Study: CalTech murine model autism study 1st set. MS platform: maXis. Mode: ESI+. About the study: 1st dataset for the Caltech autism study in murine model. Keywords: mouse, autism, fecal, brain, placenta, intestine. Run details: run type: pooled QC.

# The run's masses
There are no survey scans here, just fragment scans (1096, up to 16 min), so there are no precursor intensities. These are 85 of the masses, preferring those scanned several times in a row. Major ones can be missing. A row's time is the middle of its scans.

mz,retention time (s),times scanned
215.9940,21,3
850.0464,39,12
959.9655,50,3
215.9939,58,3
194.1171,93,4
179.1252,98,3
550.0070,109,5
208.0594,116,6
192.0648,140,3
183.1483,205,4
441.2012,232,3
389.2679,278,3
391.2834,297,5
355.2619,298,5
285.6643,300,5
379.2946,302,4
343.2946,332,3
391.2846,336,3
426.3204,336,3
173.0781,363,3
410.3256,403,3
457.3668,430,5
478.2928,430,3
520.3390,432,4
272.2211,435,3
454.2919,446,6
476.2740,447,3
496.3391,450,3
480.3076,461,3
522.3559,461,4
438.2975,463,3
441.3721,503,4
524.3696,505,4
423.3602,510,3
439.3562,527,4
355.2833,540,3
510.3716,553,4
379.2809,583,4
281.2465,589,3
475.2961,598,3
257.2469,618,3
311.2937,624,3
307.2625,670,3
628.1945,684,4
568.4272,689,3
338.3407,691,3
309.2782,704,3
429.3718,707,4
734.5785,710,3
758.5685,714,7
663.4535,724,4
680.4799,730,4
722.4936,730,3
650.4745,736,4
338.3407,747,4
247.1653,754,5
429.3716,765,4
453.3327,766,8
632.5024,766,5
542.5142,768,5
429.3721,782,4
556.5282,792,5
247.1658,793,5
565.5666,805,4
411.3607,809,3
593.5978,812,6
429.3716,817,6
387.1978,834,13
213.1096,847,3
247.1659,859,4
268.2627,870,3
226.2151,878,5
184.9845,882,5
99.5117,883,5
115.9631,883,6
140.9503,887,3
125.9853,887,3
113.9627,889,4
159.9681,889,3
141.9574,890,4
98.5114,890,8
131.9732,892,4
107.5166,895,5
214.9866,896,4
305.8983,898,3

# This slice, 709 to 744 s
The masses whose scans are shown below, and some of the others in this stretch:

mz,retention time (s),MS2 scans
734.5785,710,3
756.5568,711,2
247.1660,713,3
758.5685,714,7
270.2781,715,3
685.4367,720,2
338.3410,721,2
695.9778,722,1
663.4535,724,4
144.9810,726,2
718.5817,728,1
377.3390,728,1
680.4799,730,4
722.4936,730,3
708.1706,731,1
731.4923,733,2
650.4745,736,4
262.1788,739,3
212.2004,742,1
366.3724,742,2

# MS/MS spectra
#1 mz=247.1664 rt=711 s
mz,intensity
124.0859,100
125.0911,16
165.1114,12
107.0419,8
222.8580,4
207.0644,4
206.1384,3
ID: Ion formula probably C12H19N6+. This scan alone may not settle the call. Estimated probability 0.90.
Annotated peaks: 124.0859 = C6H10N3+ (C6H9N3 lost)

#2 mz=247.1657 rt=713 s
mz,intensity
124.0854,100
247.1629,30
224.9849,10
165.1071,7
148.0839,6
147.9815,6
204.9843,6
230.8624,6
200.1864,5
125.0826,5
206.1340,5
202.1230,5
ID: Ion formula probably C12H19N6+. This scan alone may not settle the call. Estimated probability 0.90.
Annotated peaks: 247.1629 = precursor; 125.0826 = C5H9N4+ (C7H10N2 lost); 124.0854 = C6H10N3+ (C6H9N3 lost)

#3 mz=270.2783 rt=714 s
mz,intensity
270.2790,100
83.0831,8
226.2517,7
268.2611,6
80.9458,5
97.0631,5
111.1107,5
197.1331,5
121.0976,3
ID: Likely formula C17H35NO ([M+H]+, ion C17H36NO+).

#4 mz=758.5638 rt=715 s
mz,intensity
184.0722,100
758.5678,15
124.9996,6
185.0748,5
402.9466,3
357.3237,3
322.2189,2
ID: Tentatively the lipid PC 34:2 (C42H80NO8P, [M+H]+). Estimated probability 0.52.
Annotated peaks: 758.5678 = precursor; 184.0722 = C5H15NO4P+; 124.9996 = C2H6O4P+

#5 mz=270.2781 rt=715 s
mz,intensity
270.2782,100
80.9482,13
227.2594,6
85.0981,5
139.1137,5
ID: Ion formula probably C17H36NO+. This scan alone may not settle the call.

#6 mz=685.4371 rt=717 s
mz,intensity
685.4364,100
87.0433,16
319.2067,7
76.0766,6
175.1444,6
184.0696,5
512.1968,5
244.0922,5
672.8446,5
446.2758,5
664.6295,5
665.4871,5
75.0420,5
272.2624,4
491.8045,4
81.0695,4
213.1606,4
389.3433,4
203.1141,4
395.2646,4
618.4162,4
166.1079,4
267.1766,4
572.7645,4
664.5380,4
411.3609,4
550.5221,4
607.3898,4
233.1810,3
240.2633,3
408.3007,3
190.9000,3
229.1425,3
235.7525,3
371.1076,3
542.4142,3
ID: Losses from the precursor: C6H6 to 607.3898. No confident formula. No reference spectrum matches.

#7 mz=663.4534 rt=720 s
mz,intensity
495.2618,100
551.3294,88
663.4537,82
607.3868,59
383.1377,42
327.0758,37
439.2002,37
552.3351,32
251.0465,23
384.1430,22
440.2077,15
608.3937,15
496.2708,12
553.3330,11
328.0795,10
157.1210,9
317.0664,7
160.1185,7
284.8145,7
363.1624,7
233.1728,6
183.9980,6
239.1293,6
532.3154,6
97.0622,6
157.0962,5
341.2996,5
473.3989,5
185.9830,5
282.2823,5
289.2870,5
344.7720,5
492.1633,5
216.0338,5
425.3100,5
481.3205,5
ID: [M+H]+ of C42H63O4P; probably Tris(2,4-di-tert-butylphenyl)phosphate, CC(C)(C)c1ccc(OP(=O)(Oc2ccc(C(C)(C)C)cc2C(C)(C)C)Oc2ccc(C(C)(C)C)cc2C(C)(C)C)c(C(C)(C)C)c1 or a near isomer. Estimated probability 0.76. Likely class: Organic phosphoric acids and derivatives.
Candidates for C42H63O4P [M+H]+, with the chance of each: Tris(2,4-di-tert-butylphenyl)phosphate, CC(C)(C)c1ccc(OP(=O)(Oc2ccc(C(C)(C)C)cc2C(C)(C)C)Oc2ccc(C(C)(C)C)cc2C(C)(C)C)c(C(C)(C)C)c1: 31%; other: 69%
Annotated peaks: 663.4537 = precursor; 608.3937 = C38H57O4P+•; 607.3868 = C38H56O4P+ (C4H8 lost); 551.3294 = C34H48O4P+ (C8H16 lost); 496.2708 = C30H41O4P+•; 495.2618 = C30H40O4P+ (C12H24 lost); 440.2077 = C26H33O4P+•; 439.2002 = C26H32O4P+; 383.1377 = C22H24O4P+; 327.0758 = C18H16O4P+; 289.2870 = C21H37+

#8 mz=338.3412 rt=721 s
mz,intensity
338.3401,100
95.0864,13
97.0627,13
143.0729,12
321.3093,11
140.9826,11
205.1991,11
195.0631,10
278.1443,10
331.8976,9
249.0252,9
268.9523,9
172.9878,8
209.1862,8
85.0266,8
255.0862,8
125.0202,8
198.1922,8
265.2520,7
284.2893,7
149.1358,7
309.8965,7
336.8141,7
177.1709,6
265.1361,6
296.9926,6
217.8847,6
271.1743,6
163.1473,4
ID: Ion formula probably C22H44NO+.

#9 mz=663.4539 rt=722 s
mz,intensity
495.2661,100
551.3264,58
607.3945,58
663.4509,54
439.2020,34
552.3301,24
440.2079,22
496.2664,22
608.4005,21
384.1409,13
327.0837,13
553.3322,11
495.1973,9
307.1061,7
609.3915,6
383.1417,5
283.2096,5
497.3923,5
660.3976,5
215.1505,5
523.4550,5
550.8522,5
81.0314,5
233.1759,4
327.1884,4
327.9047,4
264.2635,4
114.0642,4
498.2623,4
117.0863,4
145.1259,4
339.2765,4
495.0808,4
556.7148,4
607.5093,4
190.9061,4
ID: [M+H]+ of C42H63O4P; probably Tris(2,4-di-tert-butylphenyl)phosphate, CC(C)(C)c1ccc(OP(=O)(Oc2ccc(C(C)(C)C)cc2C(C)(C)C)Oc2ccc(C(C)(C)C)cc2C(C)(C)C)c(C(C)(C)C)c1 or a near isomer. Estimated probability 0.72. Likely class: Organic phosphoric acids and derivatives.
Candidates for C42H63O4P [M+H]+, with the chance of each: Tris(2,4-di-tert-butylphenyl)phosphate, CC(C)(C)c1ccc(OP(=O)(Oc2ccc(C(C)(C)C)cc2C(C)(C)C)Oc2ccc(C(C)(C)C)cc2C(C)(C)C)c(C(C)(C)C)c1: 40%; other: 60%
Annotated peaks: 663.4509 = precursor; 551.3264 = C34H48O4P+ (C8H16 lost); 495.2661 = C30H40O4P+ (C12H24 lost); 440.2079 = C26H33O4P+•; 439.2020 = C26H32O4P+; 383.1417 = C22H24O4P+; 307.1061 = C16H20O4P+

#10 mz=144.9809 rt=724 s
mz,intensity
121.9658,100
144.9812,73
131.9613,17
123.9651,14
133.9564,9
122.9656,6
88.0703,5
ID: Likely inorganic or metal-containing ion. Estimated probability 0.80.

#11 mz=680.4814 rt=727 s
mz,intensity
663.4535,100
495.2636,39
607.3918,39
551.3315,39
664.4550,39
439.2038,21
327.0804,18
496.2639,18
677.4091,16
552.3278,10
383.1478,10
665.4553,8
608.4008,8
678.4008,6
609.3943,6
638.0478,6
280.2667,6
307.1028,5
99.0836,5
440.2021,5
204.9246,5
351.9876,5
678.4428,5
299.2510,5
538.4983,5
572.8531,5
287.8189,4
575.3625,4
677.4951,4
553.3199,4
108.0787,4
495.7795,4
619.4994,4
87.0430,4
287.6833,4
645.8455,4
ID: Likely Tris(2,4-di-tert-butylphenyl)phosphate, CC(C)(C)c1ccc(OP(=O)(Oc2ccc(C(C)(C)C)cc2C(C)(C)C)Oc2ccc(C(C)(C)C)cc2C(C)(C)C)c(C(C)(C)C)c1 (C42H63O4P, [M+NH4]+). Estimated probability 0.75. Likely class: Organic phosphoric acids and derivatives. This scan alone may not settle the call.
Candidates for C42H63O4P [M+NH4]+, with the chance of each: Tris(2,4-di-tert-butylphenyl)phosphate, CC(C)(C)c1ccc(OP(=O)(Oc2ccc(C(C)(C)C)cc2C(C)(C)C)Oc2ccc(C(C)(C)C)cc2C(C)(C)C)c(C(C)(C)C)c1: 75%; other: 25%
Annotated peaks: 663.4535 = C42H64O4P+ (NH3 lost); 607.3918 = C38H56O4P+ (C4H11N lost); 538.4983 = C37H64NO+ (C5H3O3P lost); 495.2636 = C30H40O4P+ (C12H27N lost); 439.2038 = C26H32O4P+

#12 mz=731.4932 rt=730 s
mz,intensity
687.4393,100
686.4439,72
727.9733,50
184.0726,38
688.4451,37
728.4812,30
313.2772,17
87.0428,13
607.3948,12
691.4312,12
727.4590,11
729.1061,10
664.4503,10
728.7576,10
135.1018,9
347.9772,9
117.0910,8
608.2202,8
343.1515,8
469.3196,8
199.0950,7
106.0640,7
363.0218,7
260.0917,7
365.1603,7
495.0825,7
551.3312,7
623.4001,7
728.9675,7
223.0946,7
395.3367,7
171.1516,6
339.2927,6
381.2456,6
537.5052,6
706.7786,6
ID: No confident formula. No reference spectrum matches.

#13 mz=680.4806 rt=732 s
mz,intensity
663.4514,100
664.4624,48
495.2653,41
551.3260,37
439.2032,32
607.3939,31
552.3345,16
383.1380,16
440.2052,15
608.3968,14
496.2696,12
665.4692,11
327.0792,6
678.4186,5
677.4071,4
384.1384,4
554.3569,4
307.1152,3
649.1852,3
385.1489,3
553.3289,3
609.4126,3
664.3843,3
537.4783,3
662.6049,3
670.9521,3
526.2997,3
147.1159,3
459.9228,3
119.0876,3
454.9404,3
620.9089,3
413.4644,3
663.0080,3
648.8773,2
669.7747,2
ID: [M+NH4]+ of C42H63O4P; probably Tris(2,4-di-tert-butylphenyl)phosphate, CC(C)(C)c1ccc(OP(=O)(Oc2ccc(C(C)(C)C)cc2C(C)(C)C)Oc2ccc(C(C)(C)C)cc2C(C)(C)C)c(C(C)(C)C)c1 or a near isomer. Estimated probability 0.83. Likely class: Organic phosphoric acids and derivatives.
Candidates for C42H63O4P [M+NH4]+, with the chance of each: Tris(2,4-di-tert-butylphenyl)phosphate, CC(C)(C)c1ccc(OP(=O)(Oc2ccc(C(C)(C)C)cc2C(C)(C)C)Oc2ccc(C(C)(C)C)cc2C(C)(C)C)c(C(C)(C)C)c1: 38%; other: 62%
Annotated peaks: 664.4624 = C42H65O4P+•; 663.4514 = C42H64O4P+ (NH3 lost); 552.3345 = C34H49O4P+•; 551.3260 = C34H48O4P+ (C8H19N lost); 495.2653 = C30H40O4P+ (C12H27N lost); 439.2032 = C26H32O4P+; 383.1380 = C22H24O4P+

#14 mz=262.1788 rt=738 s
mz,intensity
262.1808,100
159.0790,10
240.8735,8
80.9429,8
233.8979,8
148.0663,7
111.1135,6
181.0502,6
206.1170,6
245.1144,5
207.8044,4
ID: Ion formula probably C16H24NO2+. This scan alone may not settle the call.

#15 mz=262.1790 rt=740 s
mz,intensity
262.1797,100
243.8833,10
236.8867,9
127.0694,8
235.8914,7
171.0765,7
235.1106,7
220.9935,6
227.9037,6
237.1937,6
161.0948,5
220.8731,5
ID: Ion formula probably C16H24NO2+. This scan alone may not settle the call.

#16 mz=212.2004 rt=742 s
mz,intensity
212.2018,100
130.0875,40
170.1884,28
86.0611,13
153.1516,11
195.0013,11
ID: Likely formula C13H25NO ([M+H]+, ion C13H26NO+).

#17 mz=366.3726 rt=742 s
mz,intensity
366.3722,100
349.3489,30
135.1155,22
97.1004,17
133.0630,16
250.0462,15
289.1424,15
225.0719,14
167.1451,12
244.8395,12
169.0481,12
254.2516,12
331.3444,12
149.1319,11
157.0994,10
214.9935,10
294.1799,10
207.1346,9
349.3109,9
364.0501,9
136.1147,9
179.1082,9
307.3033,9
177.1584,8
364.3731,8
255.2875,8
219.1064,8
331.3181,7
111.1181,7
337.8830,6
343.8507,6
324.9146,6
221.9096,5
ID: Ion formula probably C24H48NO+.

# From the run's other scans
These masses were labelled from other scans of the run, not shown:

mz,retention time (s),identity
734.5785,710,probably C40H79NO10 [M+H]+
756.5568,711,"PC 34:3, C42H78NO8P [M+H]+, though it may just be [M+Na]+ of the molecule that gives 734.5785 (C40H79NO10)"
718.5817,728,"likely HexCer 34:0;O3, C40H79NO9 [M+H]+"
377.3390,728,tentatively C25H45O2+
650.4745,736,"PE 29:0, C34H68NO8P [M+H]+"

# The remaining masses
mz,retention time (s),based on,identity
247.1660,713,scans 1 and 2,tentatively C12H19N6+
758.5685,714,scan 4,"tentatively PC 34:2, C42H80NO8P [M+H]+"
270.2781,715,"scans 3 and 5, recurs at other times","probably C17H35NO [M+H]+ (perhaps background, or a peak's tail)"
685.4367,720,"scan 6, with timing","probably [M+Na]+ of the molecule that gives 663.4535 (likely Tris(2,4-di-tert-butylphenyl)phosphate or an isomer), usually a lab contaminant"
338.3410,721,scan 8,tentatively C22H44NO+
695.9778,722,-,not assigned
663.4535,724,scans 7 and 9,"likely Tris(2,4-di-tert-butylphenyl)phosphate or an isomer, C42H63O4P [M+H]+, usually a lab contaminant"
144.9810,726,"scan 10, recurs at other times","probably an inorganic or metal-containing ion (perhaps background, or a peak's tail)"
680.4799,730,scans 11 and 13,"likely Tris(2,4-di-tert-butylphenyl)phosphate, C42H63O4P [M+NH4]+, usually a lab contaminant"
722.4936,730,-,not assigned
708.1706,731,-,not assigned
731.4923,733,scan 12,not assigned
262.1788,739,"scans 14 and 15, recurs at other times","tentatively C16H24NO2+ (perhaps background, or a peak's tail)"
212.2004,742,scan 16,probably C13H25NO [M+H]+
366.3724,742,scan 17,tentatively C24H48NO+

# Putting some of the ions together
- At 724 s, 2 masses probably come from one molecule, likely Tris(2,4-di-tert-butylphenyl)phosphate or an isomer (C42H63O4P), usually a lab contaminant: 663.4535 [M+H]+ and 685.4367 [M+Na]+.